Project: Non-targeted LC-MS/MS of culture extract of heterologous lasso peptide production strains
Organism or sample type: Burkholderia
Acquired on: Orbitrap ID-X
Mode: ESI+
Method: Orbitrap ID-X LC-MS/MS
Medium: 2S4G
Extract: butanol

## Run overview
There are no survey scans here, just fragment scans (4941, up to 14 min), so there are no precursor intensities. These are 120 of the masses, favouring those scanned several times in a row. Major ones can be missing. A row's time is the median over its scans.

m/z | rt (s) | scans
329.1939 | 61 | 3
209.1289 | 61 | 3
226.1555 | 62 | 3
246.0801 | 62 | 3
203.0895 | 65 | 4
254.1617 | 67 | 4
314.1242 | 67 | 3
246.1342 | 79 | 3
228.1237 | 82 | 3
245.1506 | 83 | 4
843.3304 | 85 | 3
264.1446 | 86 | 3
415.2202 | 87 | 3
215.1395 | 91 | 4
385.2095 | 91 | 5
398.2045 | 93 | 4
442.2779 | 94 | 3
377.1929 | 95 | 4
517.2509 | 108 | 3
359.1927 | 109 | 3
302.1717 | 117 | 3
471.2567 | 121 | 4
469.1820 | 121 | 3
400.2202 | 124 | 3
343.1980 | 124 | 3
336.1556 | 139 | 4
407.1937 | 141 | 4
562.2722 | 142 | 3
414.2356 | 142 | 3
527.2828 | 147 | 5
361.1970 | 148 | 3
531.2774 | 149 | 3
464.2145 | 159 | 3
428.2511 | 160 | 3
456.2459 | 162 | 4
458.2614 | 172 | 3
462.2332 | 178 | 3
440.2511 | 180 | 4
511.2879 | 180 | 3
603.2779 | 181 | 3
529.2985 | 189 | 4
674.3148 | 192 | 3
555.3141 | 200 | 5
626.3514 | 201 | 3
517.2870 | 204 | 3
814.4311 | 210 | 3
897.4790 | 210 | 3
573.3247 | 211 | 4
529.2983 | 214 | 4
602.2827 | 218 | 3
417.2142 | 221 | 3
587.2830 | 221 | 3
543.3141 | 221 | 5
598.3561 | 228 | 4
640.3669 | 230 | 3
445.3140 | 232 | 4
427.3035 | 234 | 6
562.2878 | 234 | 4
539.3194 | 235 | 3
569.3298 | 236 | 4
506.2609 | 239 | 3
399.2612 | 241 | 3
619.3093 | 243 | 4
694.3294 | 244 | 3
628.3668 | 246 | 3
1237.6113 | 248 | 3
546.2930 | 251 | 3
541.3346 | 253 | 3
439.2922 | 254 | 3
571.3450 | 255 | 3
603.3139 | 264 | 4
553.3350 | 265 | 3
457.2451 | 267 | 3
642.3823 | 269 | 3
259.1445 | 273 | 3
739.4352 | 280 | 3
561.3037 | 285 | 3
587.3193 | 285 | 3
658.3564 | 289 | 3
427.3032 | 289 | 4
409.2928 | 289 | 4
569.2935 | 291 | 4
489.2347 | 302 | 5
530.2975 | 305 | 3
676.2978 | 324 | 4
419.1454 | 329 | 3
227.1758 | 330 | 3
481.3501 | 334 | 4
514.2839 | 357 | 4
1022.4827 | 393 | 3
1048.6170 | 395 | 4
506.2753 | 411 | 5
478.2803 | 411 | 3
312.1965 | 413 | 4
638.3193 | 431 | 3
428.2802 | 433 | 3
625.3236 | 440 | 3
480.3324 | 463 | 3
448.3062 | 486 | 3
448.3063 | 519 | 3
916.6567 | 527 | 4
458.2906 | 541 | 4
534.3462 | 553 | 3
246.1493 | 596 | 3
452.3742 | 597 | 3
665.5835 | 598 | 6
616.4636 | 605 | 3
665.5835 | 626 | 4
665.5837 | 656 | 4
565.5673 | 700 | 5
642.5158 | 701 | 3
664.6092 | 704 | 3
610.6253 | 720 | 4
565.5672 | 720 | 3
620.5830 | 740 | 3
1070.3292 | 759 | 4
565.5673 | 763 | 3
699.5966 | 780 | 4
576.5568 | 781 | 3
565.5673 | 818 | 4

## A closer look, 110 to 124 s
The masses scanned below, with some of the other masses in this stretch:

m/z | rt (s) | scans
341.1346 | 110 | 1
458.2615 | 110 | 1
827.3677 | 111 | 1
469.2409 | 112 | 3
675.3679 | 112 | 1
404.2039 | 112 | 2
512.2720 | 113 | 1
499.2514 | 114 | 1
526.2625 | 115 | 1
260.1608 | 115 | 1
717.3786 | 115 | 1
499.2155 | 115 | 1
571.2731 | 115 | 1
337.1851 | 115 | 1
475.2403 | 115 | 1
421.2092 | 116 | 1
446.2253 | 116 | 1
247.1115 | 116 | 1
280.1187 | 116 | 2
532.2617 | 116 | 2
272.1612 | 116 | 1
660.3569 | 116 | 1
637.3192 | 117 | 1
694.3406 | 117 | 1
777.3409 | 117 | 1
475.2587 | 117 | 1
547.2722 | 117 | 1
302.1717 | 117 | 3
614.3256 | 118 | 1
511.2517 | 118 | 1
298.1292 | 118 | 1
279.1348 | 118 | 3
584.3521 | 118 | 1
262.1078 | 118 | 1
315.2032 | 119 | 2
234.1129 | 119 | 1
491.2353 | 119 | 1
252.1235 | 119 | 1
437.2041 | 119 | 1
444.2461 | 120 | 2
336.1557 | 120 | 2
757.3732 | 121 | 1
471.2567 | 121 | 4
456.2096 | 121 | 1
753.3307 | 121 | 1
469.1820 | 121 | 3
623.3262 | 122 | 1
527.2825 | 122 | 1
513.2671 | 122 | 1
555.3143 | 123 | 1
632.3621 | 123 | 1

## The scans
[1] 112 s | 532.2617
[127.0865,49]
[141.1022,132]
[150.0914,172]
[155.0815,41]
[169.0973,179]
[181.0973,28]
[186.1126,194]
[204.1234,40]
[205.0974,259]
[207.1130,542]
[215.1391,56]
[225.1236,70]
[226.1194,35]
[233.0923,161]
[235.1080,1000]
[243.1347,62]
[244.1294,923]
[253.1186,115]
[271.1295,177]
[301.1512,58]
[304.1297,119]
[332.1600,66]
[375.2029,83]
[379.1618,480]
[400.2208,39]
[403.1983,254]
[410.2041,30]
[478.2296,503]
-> Ion formula probably C22H38N5O10+. Estimated probability 0.75.
Fragment ions: 478.2296: C22H32N5O7+ (3 H2O lost); 403.1983: C20H27N4O5+; 379.1618: C19H25NO7+•; 304.1297: C17H20O5+•; 301.1512: C12H21N4O5+; 271.1295: C12H19N2O5+; 253.1186: C12H17N2O4+; 244.1294: C10H18N3O4+; 243.1347: C11H19N2O4+; 235.1080: C12H15N2O3+; 233.0923: C12H13N2O3+; 225.1236: C11H17N2O3+; 215.1391: C10H19N2O3+; 207.1130: C11H15N2O2+; 205.0974: C11H13N2O2+; 204.1234: C9H18NO4+; 186.1126: C9H16NO3+; 169.0973: C8H13N2O2+; 155.0815: C7H11N2O2+; 150.0914: C9H12NO+; 141.1022: C7H13N2O+; 127.0865: C6H11N2O+

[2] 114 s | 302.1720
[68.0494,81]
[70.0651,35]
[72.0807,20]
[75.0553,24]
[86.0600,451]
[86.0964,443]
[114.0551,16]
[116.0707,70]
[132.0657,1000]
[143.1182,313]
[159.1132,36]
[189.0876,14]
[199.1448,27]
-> C13H24N3O5+; most likely C13H23N3O5 as [M+H]+. No structure assigned. Estimated probability 0.99. Likely class: Carboxylic acids and derivatives.
Fragment ions: 143.1182: C7H15N2O+; 132.0657: C5H10NO3+; 116.0707: C5H10NO2+; 86.0964: C5H12N+; 86.0600: C4H8NO+; 68.0494: C4H6N+
Chance of each structure for C13H23N3O5 [M+H]+: CC(C)CC(NC(=O)CN)C(=O)N1CC(O)CC1C(=O)O 27%; CCC(C)C(NC(=O)CN)C(=O)N1CC(O)CC1C(=O)O (in silico) 6%; something else 67%

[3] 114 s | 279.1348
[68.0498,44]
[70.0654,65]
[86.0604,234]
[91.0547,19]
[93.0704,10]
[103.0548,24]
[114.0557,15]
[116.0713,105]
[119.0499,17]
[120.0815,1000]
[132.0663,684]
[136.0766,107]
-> [M+H]+ of C14H18N2O4; a weak lead is tyrosyl-proline, NC(Cc1ccc(O)cc1)C(=O)N1CCCC1C(=O)O or something close to it. Estimated probability 0.62.
Fragment ions: 136.0766: C8H10NO+; 132.0663: C5H10NO3+; 120.0815: C8H10N+; 116.0713: C5H10NO2+; 86.0604: C4H8NO+; 70.0654: C4H8N+; 68.0498: C4H6N+

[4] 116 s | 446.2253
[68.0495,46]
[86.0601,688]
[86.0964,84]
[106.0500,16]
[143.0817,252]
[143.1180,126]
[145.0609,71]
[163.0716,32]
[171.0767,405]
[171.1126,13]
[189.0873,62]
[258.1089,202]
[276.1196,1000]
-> C18H32N5O8+; most likely C18H31N5O8 as [M+H]+. No structure assigned. Estimated probability 0.99.
Fragment ions: 276.1196: C10H18N3O6+; 258.1089: C10H16N3O5+; 189.0873: C7H13N2O4+; 171.0767: C7H11N2O3+; 145.0609: C5H9N2O3+; 143.1180: C7H15N2O+; 143.0817: C6H11N2O2+; 86.0964: C5H12N+; 86.0601: C4H8NO+; 68.0495: C4H6N+
Chance of each structure for C18H31N5O8 [M+H]+: CC(C)CC(NC(=O)CN)C(=O)N1CC(O)CC1C(=O)NCC(=O)NC(CO)C(=O)O (in silico) 7%; CCC(C)C(NC(=O)CN)C(=O)N1CC(O)CC1C(=O)NCC(=O)NC(CO)C(=O)O (in silico) 4%; something else 89%

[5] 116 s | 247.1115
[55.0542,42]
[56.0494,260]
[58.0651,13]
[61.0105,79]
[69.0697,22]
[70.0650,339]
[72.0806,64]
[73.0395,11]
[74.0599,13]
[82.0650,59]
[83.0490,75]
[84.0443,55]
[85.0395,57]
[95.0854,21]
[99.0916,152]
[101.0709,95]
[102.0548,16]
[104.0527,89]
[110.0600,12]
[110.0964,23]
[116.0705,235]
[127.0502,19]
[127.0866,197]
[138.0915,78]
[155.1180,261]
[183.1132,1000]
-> C10H19N2O3S+; most likely C10H18N2O3S as [M+H]+. No structure assigned. Estimated probability 0.98.
Fragment ions: 183.1132: C9H15N2O2+ (CH4OS lost); 155.1180: C8H15N2O+ (C2H4O2S lost); 138.0915: C8H12NO+; 127.0866: C6H11N2O+; 116.0705: C5H10NO2+; 104.0527: C4H10NS+; 101.0709: C4H9N2O+; 99.0916: C5H11N2+; 85.0395: C3H5N2O+; 84.0443: C4H6NO+; 83.0490: C5H7O+; 82.0650: C5H8N+; 72.0806: C4H10N+; 70.0650: C4H8N+; 61.0105: C2H5S+; 56.0494: C3H6N+; 55.0542: C4H7+

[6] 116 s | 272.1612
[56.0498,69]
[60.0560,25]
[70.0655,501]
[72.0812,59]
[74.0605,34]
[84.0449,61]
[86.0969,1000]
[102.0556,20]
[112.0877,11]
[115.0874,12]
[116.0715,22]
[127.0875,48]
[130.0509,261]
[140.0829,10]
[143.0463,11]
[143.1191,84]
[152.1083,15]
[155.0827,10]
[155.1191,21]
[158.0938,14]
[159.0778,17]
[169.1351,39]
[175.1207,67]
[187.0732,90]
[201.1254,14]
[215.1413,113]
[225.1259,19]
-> Ion formula probably C12H22N3O4+. Estimated probability 0.74.
Fragment ions: 130.0509: C5H8NO3+; 127.0875: C6H11N2O+; 86.0969: C5H12N+; 84.0449: C4H6NO+; 72.0812: C4H10N+; 70.0655: C4H8N+; 56.0498: C3H6N+

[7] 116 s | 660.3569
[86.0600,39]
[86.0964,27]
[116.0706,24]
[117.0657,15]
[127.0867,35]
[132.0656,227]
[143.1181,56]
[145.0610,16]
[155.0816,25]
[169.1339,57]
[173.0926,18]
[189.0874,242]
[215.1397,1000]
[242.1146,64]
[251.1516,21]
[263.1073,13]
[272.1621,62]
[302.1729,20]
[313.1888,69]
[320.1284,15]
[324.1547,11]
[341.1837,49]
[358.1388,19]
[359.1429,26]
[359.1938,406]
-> Ion formula probably C28H50N7O11+. This spectrum alone may not be enough to confirm it. Estimated probability 0.59.
Fragment ions: 272.1621: C13H18N7+; 215.1397: C10H19N2O3+; 189.0874: C7H13N2O4+; 169.1339: C9H17N2O+; 143.1181: C7H15N2O+; 132.0656: C5H10NO3+

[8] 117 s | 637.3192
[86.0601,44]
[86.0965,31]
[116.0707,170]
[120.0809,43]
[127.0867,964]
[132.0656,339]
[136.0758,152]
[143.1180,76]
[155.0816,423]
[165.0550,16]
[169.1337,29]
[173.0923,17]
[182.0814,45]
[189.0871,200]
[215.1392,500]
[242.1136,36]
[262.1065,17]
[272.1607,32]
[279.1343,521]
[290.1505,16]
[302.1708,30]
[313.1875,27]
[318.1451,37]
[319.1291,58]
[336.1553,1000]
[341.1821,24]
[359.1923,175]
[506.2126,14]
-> Fragments with one fitting formula: 155.0816 C7H11N2O2+, 143.1180 C7H15N2O+, 136.0758 C8H10NO+, 132.0656 C5H10NO3+, 127.0867 C6H11N2O+, 116.0707 C5H10NO2+. Possible markers: 136.0758 (tyrosine immonium). No confident formula. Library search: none.

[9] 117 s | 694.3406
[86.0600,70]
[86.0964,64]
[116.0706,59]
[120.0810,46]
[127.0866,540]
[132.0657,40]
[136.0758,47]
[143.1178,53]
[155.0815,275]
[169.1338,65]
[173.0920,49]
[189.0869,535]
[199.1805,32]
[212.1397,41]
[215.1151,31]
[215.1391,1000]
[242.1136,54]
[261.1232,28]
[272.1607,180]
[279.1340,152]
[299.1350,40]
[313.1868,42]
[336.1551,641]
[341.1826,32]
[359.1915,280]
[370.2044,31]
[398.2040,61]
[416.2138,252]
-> Fragments with one fitting formula: 169.1338 C9H17N2O+, 155.0815 C7H11N2O2+, 143.1178 C7H15N2O+, 127.0866 C6H11N2O+, 116.0706 C5H10NO2+, 86.0964 C5H12N+, 86.0600 C4H8NO+. Formula candidates: C30H52N3O15+ 0.10. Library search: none.

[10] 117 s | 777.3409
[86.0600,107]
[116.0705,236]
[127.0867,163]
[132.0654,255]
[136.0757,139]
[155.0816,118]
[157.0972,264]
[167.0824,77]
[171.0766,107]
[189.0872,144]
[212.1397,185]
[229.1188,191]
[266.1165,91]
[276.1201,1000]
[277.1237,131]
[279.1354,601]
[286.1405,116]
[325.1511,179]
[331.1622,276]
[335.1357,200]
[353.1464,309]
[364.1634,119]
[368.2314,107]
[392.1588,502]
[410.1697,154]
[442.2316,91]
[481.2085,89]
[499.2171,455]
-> Fragments with one fitting formula: 171.0766 C7H11N2O3+, 157.0972 C7H13N2O2+, 155.0816 C7H11N2O2+, 136.0757 C8H10NO+, 132.0654 C5H10NO3+, 127.0867 C6H11N2O+, 116.0705 C5H10NO2+, 86.0600 C4H8NO+. No confident formula. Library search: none.

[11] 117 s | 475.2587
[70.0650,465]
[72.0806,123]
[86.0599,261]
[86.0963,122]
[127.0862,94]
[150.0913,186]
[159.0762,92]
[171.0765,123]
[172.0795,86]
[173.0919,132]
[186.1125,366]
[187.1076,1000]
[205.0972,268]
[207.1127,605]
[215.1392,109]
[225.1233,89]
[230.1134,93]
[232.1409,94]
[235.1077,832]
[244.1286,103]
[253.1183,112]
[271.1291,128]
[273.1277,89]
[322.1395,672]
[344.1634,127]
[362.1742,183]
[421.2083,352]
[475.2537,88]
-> Fragments with one fitting formula: 173.0919 C7H13N2O3+, 171.0765 C7H11N2O3+, 159.0762 C6H11N2O3+, 150.0913 C9H12NO+, 86.0963 C5H12N+, 86.0599 C4H8NO+, 72.0806 C4H10N+, 70.0650 C4H8N+. Possible markers: 70.0650 (proline immonium). No confident formula. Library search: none.

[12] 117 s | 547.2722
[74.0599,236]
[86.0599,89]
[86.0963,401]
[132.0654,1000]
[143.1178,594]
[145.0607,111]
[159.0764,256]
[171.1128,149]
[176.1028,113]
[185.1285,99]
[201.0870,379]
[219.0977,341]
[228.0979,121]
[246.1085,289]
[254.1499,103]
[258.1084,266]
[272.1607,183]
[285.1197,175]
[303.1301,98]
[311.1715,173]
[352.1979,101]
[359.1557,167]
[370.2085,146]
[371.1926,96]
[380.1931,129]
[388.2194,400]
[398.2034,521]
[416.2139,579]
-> Fragments with one fitting formula: 171.1128 C8H15N2O2+, 159.0764 C6H11N2O3+, 145.0607 C5H9N2O3+, 143.1178 C7H15N2O+, 132.0654 C5H10NO3+, 86.0963 C5H12N+, 86.0599 C4H8NO+, 74.0599 C3H8NO+. No confident formula. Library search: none.

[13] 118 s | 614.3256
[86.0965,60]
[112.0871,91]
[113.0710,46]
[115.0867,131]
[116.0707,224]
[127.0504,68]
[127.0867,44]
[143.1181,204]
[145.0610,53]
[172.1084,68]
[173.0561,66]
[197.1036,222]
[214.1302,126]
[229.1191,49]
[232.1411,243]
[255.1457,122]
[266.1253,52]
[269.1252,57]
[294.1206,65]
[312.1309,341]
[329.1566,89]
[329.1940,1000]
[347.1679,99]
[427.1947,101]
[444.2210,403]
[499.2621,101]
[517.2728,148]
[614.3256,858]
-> Fragments with one fitting formula: 173.0561 C6H9N2O4+, 172.1084 C7H14N3O2+, 145.0610 C5H9N2O3+, 143.1181 C7H15N2O+, 127.0504 C5H7N2O2+, 116.0707 C5H10NO2+, 115.0867 C5H11N2O+, 112.0871 C5H10N3+, 86.0965 C5H12N+. No confident formula. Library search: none.

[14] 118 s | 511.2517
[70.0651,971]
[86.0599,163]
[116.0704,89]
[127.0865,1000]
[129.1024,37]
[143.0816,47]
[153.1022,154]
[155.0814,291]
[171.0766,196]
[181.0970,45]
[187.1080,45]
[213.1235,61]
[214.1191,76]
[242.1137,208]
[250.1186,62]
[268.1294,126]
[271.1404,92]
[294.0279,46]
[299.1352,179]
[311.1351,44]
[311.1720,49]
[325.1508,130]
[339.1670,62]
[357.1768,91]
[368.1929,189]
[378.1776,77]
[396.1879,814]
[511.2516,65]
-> C22H35N6O8+; most likely C22H34N6O8 as [M+H]+. No structure assigned. Estimated probability 0.99.
Fragment ions: 511.2516: precursor; 396.1879: C17H26N5O6+; 378.1776: C17H24N5O5+; 368.1929: C16H26N5O5+; 357.1768: C15H25N4O6+; 339.1670: C15H23N4O5+; 325.1508: C14H21N4O5+; 311.1720: C14H23N4O4+; 311.1351: C13H19N4O5+; 299.1352: C12H19N4O5+; 271.1404: C11H19N4O4+; 268.1294: C12H18N3O4+; 250.1186: C12H16N3O3+; 242.1137: C10H16N3O4+; 214.1191: C9H16N3O3+; 213.1235: C10H17N2O3+; 187.1080: C8H15N2O3+; 181.0970: C9H13N2O2+; 171.0766: C7H11N2O3+; 155.0814: C7H11N2O2+; 153.1022: C8H13N2O+; 143.0816: C6H11N2O2+; 127.0865: C6H11N2O+; 116.0704: C5H10NO2+; 86.0599: C4H8NO+; 70.0651: C4H8N+

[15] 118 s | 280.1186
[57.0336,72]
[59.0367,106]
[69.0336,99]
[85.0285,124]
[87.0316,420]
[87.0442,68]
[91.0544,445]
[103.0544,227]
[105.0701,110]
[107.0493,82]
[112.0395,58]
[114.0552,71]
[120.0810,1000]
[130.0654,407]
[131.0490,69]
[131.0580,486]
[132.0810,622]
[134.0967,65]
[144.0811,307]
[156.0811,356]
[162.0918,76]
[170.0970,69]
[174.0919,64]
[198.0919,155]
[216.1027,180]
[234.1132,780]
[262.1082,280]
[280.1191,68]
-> Ion formula C14H18NO5+; adduct and structure open. Estimated probability 1.00.
Fragment ions: 280.1191: precursor; 262.1082: C14H16NO4+ (H2O lost); 234.1132: C13H16NO3+ (CH2O2 lost); 216.1027: C13H14NO2+ (CH2O2 + H2O lost); 198.0919: C13H12NO+; 174.0919: C11H12NO+; 170.0970: C12H12N+; 162.0918: C10H12NO+; 156.0811: C11H10N+; 144.0811: C10H10N+; 134.0967: C9H12N+; 132.0810: C9H10N+; 131.0490: C9H7O+; 130.0654: C9H8N+; 120.0810: C8H10N+; 114.0552: C5H8NO2+; 112.0395: C5H6NO2+; 107.0493: C7H7O+; 105.0701: C8H9+; 103.0544: C8H7+; 91.0544: C7H7+; 87.0442: C4H7O2+; 85.0285: C4H5O2+; 69.0336: C4H5O+; 57.0336: C3H5O+

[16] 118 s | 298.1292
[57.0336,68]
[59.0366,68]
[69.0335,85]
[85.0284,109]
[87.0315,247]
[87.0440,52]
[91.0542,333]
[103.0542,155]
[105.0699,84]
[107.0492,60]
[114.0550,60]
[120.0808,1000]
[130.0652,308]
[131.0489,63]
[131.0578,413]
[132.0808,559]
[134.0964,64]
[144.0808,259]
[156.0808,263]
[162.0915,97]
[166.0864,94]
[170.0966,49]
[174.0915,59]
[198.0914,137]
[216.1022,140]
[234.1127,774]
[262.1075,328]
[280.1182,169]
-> Ion formula C14H20NO6+; adduct and structure open. Estimated probability 1.00. Likely class: Carboxylic acids and derivatives.
Fragment ions: 280.1182: C14H18NO5+ (H2O lost); 262.1075: C14H16NO4+ (2 H2O lost); 234.1127: C13H16NO3+ (CH2O2 + H2O lost); 216.1022: C13H14NO2+; 198.0914: C13H12NO+; 174.0915: C11H12NO+; 170.0966: C12H12N+; 166.0864: C9H12NO2+; 162.0915: C10H12NO+; 156.0808: C11H10N+; 144.0808: C10H10N+; 134.0964: C9H12N+; 132.0808: C9H10N+; 131.0489: C9H7O+; 130.0652: C9H8N+; 120.0808: C8H10N+; 114.0550: C5H8NO2+; 107.0492: C7H7O+; 105.0699: C8H9+; 103.0542: C8H7+; 91.0542: C7H7+; 87.0440: C4H7O2+; 85.0284: C4H5O2+; 69.0335: C4H5O+; 57.0336: C3H5O+

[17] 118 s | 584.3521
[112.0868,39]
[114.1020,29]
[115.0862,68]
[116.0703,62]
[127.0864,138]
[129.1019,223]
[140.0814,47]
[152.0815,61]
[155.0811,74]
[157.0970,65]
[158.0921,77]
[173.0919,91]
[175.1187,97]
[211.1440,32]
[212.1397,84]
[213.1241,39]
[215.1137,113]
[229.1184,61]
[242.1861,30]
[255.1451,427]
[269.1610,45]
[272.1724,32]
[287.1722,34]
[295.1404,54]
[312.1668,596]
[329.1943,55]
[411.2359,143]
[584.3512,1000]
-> Fragments with one fitting formula: 173.0919 C7H13N2O3+, 158.0921 C6H12N3O2+, 157.0970 C7H13N2O2+, 152.0815 C7H10N3O+, 140.0814 C6H10N3O+, 129.1019 C6H13N2O+, 127.0864 C6H11N2O+, 116.0703 C5H10NO2+, 115.0862 C5H11N2O+, 112.0868 C5H10N3+. Formula candidates: C25H46N9O7+ 0.18. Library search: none.

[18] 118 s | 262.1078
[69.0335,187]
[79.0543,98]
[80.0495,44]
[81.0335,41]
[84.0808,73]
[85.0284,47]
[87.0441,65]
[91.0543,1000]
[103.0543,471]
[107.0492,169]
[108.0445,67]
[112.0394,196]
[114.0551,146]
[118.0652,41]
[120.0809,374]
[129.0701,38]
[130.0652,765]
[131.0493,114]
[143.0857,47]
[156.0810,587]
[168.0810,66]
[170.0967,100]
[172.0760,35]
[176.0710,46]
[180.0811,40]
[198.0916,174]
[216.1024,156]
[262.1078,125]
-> Ion formula C14H16NO4+; adduct and structure open. Estimated probability 0.99.
Fragment ions: 262.1078: precursor; 216.1024: C13H14NO2+ (CH2O2 lost); 198.0916: C13H12NO+ (CH2O2 + H2O lost); 176.0710: C10H10NO2+ (C4H6O2 lost); 170.0967: C12H12N+ (C2H4O4 lost); 168.0810: C12H10N+ (C2H6O4 lost); 156.0810: C11H10N+; 143.0857: C11H11+; 131.0493: C9H7O+; 130.0652: C9H8N+; 120.0809: C8H10N+; 118.0652: C8H8N+; 114.0551: C5H8NO2+; 112.0394: C5H6NO2+; 108.0445: C6H6NO+; 107.0492: C7H7O+; 103.0543: C8H7+; 91.0543: C7H7+; 87.0441: C4H7O2+; 85.0284: C4H5O2+; 84.0808: C5H10N+; 81.0335: C5H5O+; 80.0495: C5H6N+; 79.0543: C6H7+; 69.0335: C4H5O+

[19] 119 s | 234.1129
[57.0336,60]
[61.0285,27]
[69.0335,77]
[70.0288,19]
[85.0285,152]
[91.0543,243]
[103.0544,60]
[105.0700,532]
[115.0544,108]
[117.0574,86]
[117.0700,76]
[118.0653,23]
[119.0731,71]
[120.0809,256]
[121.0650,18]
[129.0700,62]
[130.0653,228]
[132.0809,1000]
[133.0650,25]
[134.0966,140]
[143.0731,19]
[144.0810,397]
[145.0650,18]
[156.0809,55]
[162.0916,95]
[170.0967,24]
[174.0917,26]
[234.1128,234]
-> Ion formula C13H16NO3+; adduct and structure open. Estimated probability 1.00.
Fragment ions: 234.1128: precursor; 162.0916: C10H12NO+ (C3H4O2 lost); 156.0809: C11H10N+ (C2H6O3 lost); 144.0810: C10H10N+ (C3H6O3 lost); 134.0966: C9H12N+; 132.0809: C9H10N+; 130.0653: C9H8N+; 129.0700: C10H9+; 120.0809: C8H10N+; 117.0700: C9H9+; 115.0544: C9H7+; 105.0700: C8H9+; 103.0544: C8H7+; 91.0543: C7H7+; 85.0285: C4H5O2+; 69.0335: C4H5O+; 57.0336: C3H5O+

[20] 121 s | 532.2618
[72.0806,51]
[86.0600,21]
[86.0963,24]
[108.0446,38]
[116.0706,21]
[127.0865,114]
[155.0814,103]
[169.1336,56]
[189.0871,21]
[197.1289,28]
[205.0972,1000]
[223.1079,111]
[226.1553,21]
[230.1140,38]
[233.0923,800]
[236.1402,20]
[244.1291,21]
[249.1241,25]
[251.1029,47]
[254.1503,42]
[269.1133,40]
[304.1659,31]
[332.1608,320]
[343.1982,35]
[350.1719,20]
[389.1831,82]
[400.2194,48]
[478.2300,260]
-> Ion formula probably C22H38N5O10+. This scan alone may not settle the call. Estimated probability 0.73.
Fragment ions: 478.2300: C22H32N5O7+ (3 H2O lost); 400.2194: C17H30N5O6+; 389.1831: C19H25N4O5+; 332.1608: C19H24O5+•; 254.1503: C12H20N3O3+; 251.1029: C12H15N2O4+; 233.0923: C12H13N2O3+; 223.1079: C11H15N2O3+; 205.0972: C11H13N2O2+; 169.1336: C9H17N2O+; 155.0814: C7H11N2O2+; 127.0865: C6H11N2O+; 72.0806: C4H10N+

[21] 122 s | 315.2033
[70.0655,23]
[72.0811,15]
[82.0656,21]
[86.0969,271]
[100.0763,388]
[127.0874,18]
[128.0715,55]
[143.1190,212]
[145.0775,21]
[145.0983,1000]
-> C14H27N4O4+; most likely C14H26N4O4 as [M+H]+. No structure assigned. Estimated probability 0.97.
Fragment ions: 145.0983: C6H13N2O2+; 143.1190: C7H15N2O+; 128.0715: C6H10NO2+; 100.0763: C5H10NO+; 86.0969: C5H12N+

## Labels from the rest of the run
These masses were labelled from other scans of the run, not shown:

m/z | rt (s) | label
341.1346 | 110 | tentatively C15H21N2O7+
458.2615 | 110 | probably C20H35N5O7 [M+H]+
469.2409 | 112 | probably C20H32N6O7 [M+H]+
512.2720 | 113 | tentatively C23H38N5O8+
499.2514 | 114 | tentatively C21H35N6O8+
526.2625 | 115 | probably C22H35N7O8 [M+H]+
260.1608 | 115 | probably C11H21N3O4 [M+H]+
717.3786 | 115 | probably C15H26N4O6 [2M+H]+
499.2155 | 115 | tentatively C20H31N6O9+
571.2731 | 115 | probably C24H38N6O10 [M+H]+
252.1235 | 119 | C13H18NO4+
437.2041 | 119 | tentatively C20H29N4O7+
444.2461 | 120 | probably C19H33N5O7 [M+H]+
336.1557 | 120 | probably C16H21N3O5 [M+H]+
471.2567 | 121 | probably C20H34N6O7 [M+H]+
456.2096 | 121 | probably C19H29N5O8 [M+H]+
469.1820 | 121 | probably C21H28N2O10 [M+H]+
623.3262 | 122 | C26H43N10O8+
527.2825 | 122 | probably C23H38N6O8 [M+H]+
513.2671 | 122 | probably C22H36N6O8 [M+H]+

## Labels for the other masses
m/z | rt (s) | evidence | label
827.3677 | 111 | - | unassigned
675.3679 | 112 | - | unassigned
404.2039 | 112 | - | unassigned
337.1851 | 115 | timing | probably [M+Na]+ of the molecule that gives 315.2032 (C14H26N4O4)
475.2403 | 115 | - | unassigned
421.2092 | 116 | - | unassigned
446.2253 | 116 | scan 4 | probably C18H31N5O8 [M+H]+
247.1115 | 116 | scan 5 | probably C10H18N2O3S [M+H]+
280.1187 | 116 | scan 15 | C14H18NO5+
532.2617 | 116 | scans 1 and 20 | tentatively C22H38N5O10+
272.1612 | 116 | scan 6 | tentatively C12H22N3O4+
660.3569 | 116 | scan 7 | tentatively C28H50N7O11+
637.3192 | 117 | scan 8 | unassigned
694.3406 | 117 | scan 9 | unassigned
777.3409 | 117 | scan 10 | unassigned
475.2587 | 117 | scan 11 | unassigned
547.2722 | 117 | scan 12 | unassigned
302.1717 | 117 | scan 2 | probably C13H23N3O5 [M+H]+
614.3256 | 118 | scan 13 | unassigned
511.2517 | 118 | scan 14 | probably C22H34N6O8 [M+H]+
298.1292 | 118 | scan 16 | C14H20NO6+
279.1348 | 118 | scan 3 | tentatively tyrosyl-proline or an isomer, C14H18N2O4 [M+H]+
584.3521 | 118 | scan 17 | unassigned
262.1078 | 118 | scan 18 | C14H16NO4+
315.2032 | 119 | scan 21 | probably C14H26N4O4 [M+H]+
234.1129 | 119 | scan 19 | C13H16NO3+
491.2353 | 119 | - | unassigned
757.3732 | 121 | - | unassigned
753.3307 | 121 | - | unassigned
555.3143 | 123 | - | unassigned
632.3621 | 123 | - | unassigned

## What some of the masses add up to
- At 119 s, 2 masses probably come from one molecule, C14H26N4O4: 315.2032 [M+H]+ and 337.1851 [M+Na]+.